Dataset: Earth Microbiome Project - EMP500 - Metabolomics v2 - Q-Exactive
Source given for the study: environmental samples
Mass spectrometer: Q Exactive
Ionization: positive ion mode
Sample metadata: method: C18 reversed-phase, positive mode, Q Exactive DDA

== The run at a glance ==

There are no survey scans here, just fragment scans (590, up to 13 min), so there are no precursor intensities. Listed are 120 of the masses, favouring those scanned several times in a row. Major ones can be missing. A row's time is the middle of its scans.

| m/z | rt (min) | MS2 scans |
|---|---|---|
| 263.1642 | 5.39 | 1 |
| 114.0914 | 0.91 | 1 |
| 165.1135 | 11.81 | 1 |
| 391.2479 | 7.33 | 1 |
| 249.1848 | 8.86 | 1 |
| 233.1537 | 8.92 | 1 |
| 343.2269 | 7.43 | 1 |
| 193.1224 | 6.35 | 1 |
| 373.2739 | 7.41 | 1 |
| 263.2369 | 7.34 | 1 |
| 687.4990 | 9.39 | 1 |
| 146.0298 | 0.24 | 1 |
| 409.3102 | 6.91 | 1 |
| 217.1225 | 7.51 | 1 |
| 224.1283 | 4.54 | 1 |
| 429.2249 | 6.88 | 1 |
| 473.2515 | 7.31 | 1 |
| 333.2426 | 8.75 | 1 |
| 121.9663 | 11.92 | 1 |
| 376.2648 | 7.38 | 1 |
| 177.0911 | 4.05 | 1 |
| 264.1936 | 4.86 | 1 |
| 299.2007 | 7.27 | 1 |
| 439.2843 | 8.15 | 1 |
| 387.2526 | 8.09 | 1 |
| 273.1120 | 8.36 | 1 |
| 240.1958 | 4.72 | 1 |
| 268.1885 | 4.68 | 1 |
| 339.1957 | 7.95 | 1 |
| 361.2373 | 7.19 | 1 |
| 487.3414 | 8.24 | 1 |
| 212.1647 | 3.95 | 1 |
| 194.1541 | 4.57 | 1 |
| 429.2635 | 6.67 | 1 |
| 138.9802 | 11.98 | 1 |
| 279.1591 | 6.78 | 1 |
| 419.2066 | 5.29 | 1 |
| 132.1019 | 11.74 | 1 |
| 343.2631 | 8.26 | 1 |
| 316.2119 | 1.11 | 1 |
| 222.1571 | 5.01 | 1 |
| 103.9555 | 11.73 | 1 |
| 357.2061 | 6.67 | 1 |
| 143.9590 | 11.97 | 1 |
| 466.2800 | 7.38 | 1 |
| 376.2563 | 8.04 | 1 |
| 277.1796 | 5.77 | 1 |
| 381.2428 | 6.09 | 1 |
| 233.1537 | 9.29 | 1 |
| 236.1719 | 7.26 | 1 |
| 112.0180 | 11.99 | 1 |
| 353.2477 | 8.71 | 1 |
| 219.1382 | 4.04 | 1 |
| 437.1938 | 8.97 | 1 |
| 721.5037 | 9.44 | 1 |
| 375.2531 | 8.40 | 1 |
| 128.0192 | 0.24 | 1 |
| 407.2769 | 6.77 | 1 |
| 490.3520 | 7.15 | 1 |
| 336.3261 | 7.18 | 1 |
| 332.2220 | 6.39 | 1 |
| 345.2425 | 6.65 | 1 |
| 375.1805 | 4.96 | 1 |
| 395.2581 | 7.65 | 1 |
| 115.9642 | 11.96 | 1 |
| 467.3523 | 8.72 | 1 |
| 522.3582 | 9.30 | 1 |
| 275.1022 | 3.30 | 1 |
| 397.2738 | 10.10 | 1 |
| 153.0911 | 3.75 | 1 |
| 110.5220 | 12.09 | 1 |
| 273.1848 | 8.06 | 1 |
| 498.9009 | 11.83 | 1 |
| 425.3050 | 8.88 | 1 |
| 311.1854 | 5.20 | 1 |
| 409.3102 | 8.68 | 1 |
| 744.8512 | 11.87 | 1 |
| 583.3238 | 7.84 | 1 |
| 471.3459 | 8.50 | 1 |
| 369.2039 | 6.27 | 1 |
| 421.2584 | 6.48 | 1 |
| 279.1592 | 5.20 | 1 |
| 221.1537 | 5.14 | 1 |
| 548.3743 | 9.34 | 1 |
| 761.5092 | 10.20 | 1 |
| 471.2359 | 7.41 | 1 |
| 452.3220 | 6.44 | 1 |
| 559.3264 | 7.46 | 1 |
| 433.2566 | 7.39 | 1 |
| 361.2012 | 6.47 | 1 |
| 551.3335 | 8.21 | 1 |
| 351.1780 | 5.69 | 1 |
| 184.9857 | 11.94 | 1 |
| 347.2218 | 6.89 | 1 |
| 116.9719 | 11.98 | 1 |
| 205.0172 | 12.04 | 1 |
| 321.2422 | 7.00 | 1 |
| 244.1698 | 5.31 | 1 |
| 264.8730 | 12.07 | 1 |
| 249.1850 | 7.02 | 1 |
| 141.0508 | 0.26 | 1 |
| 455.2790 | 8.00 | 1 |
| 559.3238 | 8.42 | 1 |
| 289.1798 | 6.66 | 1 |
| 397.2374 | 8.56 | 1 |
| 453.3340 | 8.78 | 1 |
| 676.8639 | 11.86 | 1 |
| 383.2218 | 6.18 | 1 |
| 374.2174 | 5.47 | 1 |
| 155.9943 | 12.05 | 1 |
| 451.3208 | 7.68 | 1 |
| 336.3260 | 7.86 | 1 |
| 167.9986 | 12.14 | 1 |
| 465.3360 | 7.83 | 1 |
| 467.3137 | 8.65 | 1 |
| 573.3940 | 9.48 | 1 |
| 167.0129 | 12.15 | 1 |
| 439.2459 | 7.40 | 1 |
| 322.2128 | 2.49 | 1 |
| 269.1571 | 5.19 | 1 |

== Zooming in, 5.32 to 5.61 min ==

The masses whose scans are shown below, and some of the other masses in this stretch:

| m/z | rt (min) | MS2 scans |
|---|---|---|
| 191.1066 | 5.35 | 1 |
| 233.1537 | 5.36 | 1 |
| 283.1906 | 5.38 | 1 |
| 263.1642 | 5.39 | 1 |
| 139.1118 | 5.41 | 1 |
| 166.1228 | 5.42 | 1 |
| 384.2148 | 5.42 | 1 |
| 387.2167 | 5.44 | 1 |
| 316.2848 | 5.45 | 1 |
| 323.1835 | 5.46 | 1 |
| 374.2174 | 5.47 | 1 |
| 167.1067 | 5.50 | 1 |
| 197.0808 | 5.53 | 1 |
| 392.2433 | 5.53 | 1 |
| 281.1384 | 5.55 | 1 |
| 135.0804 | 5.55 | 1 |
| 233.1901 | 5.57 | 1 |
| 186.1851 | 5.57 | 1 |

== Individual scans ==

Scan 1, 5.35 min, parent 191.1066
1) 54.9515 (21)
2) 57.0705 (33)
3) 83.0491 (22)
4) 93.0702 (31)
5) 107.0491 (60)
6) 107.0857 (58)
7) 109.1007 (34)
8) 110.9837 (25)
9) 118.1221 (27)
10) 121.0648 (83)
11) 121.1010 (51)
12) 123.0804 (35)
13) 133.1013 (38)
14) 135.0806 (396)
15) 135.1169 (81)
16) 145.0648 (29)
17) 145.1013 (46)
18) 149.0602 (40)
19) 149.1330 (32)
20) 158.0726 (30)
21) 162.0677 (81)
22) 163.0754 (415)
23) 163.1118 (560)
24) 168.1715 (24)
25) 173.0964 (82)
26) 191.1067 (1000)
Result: Ion formula C12H15O2+; adduct and structure open.
Assigned peaks:
57.0705: C4H9+
93.0702: C7H9+ (C5H6O2 lost)
107.0491: C7H7O+ (C5H8O lost)
107.0857: C8H11+ (C4H4O2 lost)
109.1007: C8H13+ (C4H2O2 lost)
121.0648: C8H9O+ (C4H6O lost)
121.1010: C9H13+ (C3H2O2 lost)
123.0804: C8H11O+ (C4H4O lost)
133.1013: C10H13+ (C2H2O2 lost)
135.0806: C9H11O+ (C3H4O lost)
135.1169: C10H15+ (C2O2 lost)
145.0648: C10H9O+ (C2H6O lost)
145.1013: C11H13+ (CH2O2 lost)
149.0602: C9H9O2+ (C3H6 lost)
162.0677: C10H10O2+•
163.0754: C10H11O2+ (C2H4 lost)
163.1118: C11H15O+ (CO lost)
173.0964: C12H13O+ (H2O lost)
191.1067: precursor

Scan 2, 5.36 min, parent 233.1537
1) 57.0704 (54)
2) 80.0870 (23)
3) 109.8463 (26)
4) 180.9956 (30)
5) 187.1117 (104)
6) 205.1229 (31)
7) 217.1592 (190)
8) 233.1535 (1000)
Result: Ion formula C15H21O2+; adduct and structure open.

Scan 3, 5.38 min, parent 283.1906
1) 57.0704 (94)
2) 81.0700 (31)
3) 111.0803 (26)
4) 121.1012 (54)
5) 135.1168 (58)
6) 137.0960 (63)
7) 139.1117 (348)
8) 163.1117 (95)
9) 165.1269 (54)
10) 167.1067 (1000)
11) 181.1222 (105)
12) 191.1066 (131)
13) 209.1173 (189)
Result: C16H27O4+; most likely C16H26O4 as [M+H]+. No structure assigned.
Assigned peaks:
57.0704: C4H9+
121.1012: C9H13+
135.1168: C10H15+
137.0960: C9H13O+
139.1117: C9H15O+
163.1117: C11H15O+
165.1269: C11H17O+
167.1067: C10H15O2+
181.1222: C11H17O2+
209.1173: C12H17O3+ (C4H10O lost)

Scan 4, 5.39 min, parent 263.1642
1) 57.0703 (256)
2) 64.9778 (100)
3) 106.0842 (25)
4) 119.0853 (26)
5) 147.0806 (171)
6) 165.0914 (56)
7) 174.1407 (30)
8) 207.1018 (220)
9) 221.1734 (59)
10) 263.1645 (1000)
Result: C16H23O3+; most likely C16H22O3 as [M+H]+. No structure assigned.
Assigned peaks:
57.0703: C4H9+
119.0853: C9H11+
147.0806: C10H11O+
165.0914: C10H13O2+ (C6H10O lost)
174.1407: C13H18+•
207.1018: C12H15O3+ (C4H8 lost)
263.1645: precursor

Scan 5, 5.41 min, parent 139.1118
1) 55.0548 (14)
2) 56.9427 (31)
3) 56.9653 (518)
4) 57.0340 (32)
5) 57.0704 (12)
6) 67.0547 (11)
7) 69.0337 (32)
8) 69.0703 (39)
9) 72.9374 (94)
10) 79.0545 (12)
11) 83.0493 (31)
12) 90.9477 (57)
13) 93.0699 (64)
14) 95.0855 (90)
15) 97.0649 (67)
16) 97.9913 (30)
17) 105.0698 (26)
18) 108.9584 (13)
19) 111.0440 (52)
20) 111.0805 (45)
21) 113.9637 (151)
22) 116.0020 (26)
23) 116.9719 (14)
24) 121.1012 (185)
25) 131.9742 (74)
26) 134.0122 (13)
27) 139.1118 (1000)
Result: Ion formula C9H15O+; adduct and structure open.

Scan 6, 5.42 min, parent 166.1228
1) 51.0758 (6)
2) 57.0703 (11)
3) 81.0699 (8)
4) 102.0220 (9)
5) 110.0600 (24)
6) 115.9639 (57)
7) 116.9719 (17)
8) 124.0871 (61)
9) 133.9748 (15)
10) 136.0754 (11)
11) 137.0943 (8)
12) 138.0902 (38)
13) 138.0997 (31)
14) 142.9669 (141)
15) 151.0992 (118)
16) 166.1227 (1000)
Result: Tentative composition C10H16NO+.

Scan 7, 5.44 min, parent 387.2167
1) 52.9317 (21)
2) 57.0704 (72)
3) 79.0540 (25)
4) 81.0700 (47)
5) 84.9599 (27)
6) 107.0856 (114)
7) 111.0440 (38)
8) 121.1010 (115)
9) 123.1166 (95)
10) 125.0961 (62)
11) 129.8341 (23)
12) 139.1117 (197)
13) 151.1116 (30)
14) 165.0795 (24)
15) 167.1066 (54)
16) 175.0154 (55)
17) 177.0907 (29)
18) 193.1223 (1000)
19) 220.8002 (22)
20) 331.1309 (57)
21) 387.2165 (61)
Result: Tentative composition C23H31O5+.
Assigned peaks:
57.0704: C4H9+
81.0700: C6H9+
107.0856: C8H11+
121.1010: C9H13+
123.1166: C9H15+
125.0961: C8H13O+
139.1117: C9H15O+
167.1066: C10H15O2+
193.1223: C12H17O2+
387.2165: precursor

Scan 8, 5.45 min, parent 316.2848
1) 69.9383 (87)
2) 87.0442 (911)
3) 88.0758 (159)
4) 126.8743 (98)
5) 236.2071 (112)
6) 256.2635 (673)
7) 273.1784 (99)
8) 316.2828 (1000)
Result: Tentatively 2-[dodecyl(2-hydroxyethyl)amino]ethyl acetate, CCCCCCCCCCCCN(CCO)CCOC(C)=O or a related isomer (C18H37NO3, [M+H]+).
Possible structures for C18H37NO3 [M+H]+ (probability):
0.34 2-[dodecyl(2-hydroxyethyl)amino]ethyl acetate, CCCCCCCCCCCCN(CCO)CCOC(C)=O
0.66 other
Assigned peaks:
87.0442: C4H7O2+
88.0758: C4H10NO+
256.2635: C16H34NO+ (C2H4O2 lost)
316.2828: precursor

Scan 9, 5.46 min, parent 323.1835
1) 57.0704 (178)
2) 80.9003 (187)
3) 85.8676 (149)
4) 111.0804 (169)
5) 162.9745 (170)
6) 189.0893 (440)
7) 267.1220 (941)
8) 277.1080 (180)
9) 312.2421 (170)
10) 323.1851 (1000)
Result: Mass differences fit C4H8 to 267.1220. Small ions: 111.0804 C7H11O+, 57.0704 C4H9+.

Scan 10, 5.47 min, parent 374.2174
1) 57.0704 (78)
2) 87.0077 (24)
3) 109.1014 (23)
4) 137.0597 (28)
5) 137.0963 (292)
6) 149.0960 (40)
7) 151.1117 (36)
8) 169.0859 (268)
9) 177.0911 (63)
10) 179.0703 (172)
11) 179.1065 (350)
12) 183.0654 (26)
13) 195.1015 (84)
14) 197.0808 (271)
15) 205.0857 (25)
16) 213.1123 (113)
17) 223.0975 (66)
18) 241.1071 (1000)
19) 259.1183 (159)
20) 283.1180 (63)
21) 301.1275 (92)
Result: C18H32NO7+; most likely C18H28O7 as [M+NH4]+. No structure assigned.
Assigned peaks:
57.0704: C4H9+
137.0963: C9H13O+
169.0859: C9H13O3+
177.0911: C11H13O2+
179.0703: C10H11O3+
179.1065: C11H15O2+
195.1015: C11H15O3+
197.0808: C10H13O4+
213.1123: C11H17O4+
241.1071: C12H17O5+
259.1183: C12H19O6+
301.1275: C14H21O7+ (C4H11N lost)

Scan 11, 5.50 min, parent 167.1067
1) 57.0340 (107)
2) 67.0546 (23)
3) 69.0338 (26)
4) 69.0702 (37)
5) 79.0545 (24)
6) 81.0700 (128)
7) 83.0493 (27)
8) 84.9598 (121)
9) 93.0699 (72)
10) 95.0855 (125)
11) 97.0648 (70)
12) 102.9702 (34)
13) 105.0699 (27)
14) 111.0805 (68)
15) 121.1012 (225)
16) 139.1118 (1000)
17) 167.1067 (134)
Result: Ion formula C10H15O2+; adduct and structure open. This scan alone may not settle the call.
Assigned peaks:
57.0340: C3H5O+
81.0700: C6H9+ (C4H6O2 lost)
93.0699: C7H9+ (C3H6O2 lost)
95.0855: C7H11+ (C3H4O2 lost)
97.0648: C6H9O+ (C4H6O lost)
111.0805: C7H11O+ (C3H4O lost)
121.1012: C9H13+ (CH2O2 lost)
139.1118: C9H15O+ (CO lost)
167.1067: precursor

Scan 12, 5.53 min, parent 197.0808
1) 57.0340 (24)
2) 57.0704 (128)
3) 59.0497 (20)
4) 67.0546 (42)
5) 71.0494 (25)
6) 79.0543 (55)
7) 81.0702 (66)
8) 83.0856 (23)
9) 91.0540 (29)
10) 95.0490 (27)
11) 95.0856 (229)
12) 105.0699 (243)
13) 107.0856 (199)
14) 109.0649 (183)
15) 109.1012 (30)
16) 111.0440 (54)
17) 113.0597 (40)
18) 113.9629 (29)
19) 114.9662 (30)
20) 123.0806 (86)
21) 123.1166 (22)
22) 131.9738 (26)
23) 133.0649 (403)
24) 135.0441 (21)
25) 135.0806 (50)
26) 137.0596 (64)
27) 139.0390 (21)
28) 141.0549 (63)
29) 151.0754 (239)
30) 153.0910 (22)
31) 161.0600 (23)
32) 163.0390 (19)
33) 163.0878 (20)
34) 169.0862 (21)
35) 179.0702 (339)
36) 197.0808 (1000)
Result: Ion formula C10H13O4+; adduct and structure open.
Assigned peaks:
57.0340: C3H5O+
57.0704: C4H9+
59.0497: C3H7O+
67.0546: C5H7+
71.0494: C4H7O+
79.0543: C6H7+
81.0702: C6H9+
83.0856: C6H11+
91.0540: C7H7+
95.0490: C6H7O+
95.0856: C7H11+
105.0699: C8H9+ (C2H4O4 lost)
107.0856: C8H11+ (C2H2O4 lost)
109.0649: C7H9O+ (C3H4O3 lost)
109.1012: C8H13+ (C2O4 lost)
111.0440: C6H7O2+ (C4H6O2 lost)
113.0597: C6H9O2+ (C4H4O2 lost)
123.0806: C8H11O+ (C2H2O3 lost)
133.0649: C9H9O+ (CH2O2 + H2O lost)
135.0441: C8H7O2+ (C2H6O2 lost)
135.0806: C9H11O+ (CH2O3 lost)
137.0596: C8H9O2+ (C2H4O2 lost)
139.0390: C7H7O3+ (C3H6O lost)
141.0549: C7H9O3+ (C3H4O lost)
151.0754: C9H11O2+ (CH2O2 lost)
153.0910: C9H13O2+ (CO2 lost)
161.0600: C10H9O2+ (2 H2O lost)
163.0390: C9H7O3+
169.0862: C9H13O3+ (CO lost)
179.0702: C10H11O3+ (H2O lost)
197.0808: precursor

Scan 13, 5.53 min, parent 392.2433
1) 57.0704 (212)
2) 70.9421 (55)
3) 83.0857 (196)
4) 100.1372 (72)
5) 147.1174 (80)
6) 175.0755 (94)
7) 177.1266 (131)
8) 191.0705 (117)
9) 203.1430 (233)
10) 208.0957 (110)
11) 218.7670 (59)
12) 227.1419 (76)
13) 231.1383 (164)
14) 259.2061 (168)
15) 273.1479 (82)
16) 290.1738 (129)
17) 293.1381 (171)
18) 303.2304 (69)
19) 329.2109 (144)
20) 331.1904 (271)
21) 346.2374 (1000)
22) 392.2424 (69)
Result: C22H34NO5+; most likely C22H33NO5 as [M+H]+. No structure assigned.
Assigned peaks:
57.0704: C4H9+
83.0857: C6H11+
147.1174: C11H15+
175.0755: C11H11O2+
177.1266: C12H17O+
191.0705: C11H11O3+
203.1430: C14H19O+
231.1383: C15H19O2+
259.2061: C18H27O+
273.1479: C17H21O3+
293.1381: C16H21O5+ (C6H13N lost)
329.2109: C21H29O3+ (CH5NO2 lost)
331.1904: C20H27O4+ (C2H7NO lost)
346.2374: C21H32NO3+ (CH2O2 lost)
392.2424: precursor

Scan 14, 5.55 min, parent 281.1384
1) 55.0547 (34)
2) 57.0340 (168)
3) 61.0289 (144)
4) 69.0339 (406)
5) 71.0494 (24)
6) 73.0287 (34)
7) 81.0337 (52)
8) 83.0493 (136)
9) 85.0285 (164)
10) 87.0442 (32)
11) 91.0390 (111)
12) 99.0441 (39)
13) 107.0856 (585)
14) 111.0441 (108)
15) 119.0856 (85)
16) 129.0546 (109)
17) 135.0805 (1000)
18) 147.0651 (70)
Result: Ion formula C15H21O5+; adduct and structure open.
Possible structures for C15H22O6 [M+H-H2O]+ (probability):
0.27 Cc1ccc(C2OC(CO)C(O)C(C(O)CO)O2)cc1C
0.09 Cc1ccc(C2OCC(O)C(C(O)C(O)CO)O2)cc1C
0.07 Cc1ccc(C2OCC(O)C(C(O)C(O)CO)O2)c(C)c1
0.57 other
Assigned peaks:
57.0340: C3H5O+
61.0289: C2H5O2+
69.0339: C4H5O+
81.0337: C5H5O+
83.0493: C5H7O+
85.0285: C4H5O2+
91.0390: C3H7O3+
107.0856: C8H11+
111.0441: C6H7O2+
119.0856: C9H11+
129.0546: C6H9O3+
135.0805: C9H11O+
147.0651: C6H11O4+

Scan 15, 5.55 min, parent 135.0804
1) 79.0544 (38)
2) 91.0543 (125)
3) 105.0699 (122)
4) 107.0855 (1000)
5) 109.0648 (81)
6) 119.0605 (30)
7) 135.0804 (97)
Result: Ion formula C9H11O+; adduct and structure open. Likely class: Benzene and substituted derivatives.
Assigned peaks:
91.0543: C7H7+ (C2H4O lost)
105.0699: C8H9+ (CH2O lost)
107.0855: C8H11+ (CO lost)
109.0648: C7H9O+ (C2H2 lost)
135.0804: precursor

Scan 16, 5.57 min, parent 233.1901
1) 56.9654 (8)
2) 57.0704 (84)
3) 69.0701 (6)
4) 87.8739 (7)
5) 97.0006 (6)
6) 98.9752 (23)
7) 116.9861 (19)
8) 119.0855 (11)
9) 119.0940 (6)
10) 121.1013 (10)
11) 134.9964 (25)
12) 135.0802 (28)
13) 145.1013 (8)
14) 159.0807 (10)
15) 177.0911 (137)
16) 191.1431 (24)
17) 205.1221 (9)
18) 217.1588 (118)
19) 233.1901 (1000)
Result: C16H25O+; most likely C16H24O as [M+H]+. No structure assigned.
Possible structures for C16H26O2 [M+H-H2O]+ (probability):
0.11 Triton X-100, CC(C)(C)CC(C)(C)c1ccc(OCCO)cc1
0.89 other
Assigned peaks:
57.0704: C4H9+
69.0701: C5H9+
119.0855: C9H11+
121.1013: C9H13+
135.0802: C9H11O+ (C7H14 lost)
145.1013: C11H13+ (C5H12O lost)
191.1431: C13H19O+ (C3H6 lost)
217.1588: C15H21O+ (CH4 lost)
233.1901: precursor

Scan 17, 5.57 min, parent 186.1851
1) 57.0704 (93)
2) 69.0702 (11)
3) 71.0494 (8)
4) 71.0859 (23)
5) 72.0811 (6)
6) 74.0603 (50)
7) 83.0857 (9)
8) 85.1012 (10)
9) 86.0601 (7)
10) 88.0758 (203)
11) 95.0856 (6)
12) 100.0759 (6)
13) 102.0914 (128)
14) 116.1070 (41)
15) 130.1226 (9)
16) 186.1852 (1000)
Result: Likely undecanamide, CCCCCCCCCCC(N)=O or a close isomer (C11H23NO, [M+H]+). Likely class: Fatty Acyls.
Assigned peaks:
57.0704: C4H9+
69.0702: C5H9+
71.0859: C5H11+
74.0603: C3H8NO+
83.0857: C6H11+
85.1012: C6H13+
88.0758: C4H10NO+ (C7H14 lost)
102.0914: C5H12NO+ (C6H12 lost)
116.1070: C6H14NO+ (C5H10 lost)
130.1226: C7H16NO+ (C4H8 lost)
186.1852: precursor

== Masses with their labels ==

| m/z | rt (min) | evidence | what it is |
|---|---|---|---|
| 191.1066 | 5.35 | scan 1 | C12H15O2+ |
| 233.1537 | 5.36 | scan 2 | probably C15H21O2+ |
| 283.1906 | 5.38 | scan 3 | probably C16H26O4 [M+H]+ |
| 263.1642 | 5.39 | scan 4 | probably C16H22O3 [M+H]+ |
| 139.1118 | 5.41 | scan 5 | probably C9H15O+ |
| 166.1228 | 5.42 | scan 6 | tentatively C10H16NO+ |
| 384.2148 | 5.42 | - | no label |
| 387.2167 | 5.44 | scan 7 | tentatively C23H31O5+ |
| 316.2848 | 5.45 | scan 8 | tentatively 2-[dodecyl(2-hydroxyethyl)amino]ethyl acetate or an isomer, C18H37NO3 [M+H]+, usually a lab contaminant |
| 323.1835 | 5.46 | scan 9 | no label |
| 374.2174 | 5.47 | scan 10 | probably C18H28O7 [M+NH4]+ |
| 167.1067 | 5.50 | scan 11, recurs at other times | probably C10H15O2+ (perhaps background, or a peak's tail) |
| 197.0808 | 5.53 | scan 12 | C10H13O4+ |
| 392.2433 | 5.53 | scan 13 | probably C22H33NO5 [M+H]+ |
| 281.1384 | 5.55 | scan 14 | C15H21O5+ |
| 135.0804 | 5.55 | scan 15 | C9H11O+ |
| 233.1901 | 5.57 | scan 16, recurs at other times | probably C16H24O [M+H]+ (perhaps background, or a peak's tail) |
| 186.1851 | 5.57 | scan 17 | likely undecanamide or an isomer, C11H23NO [M+H]+ |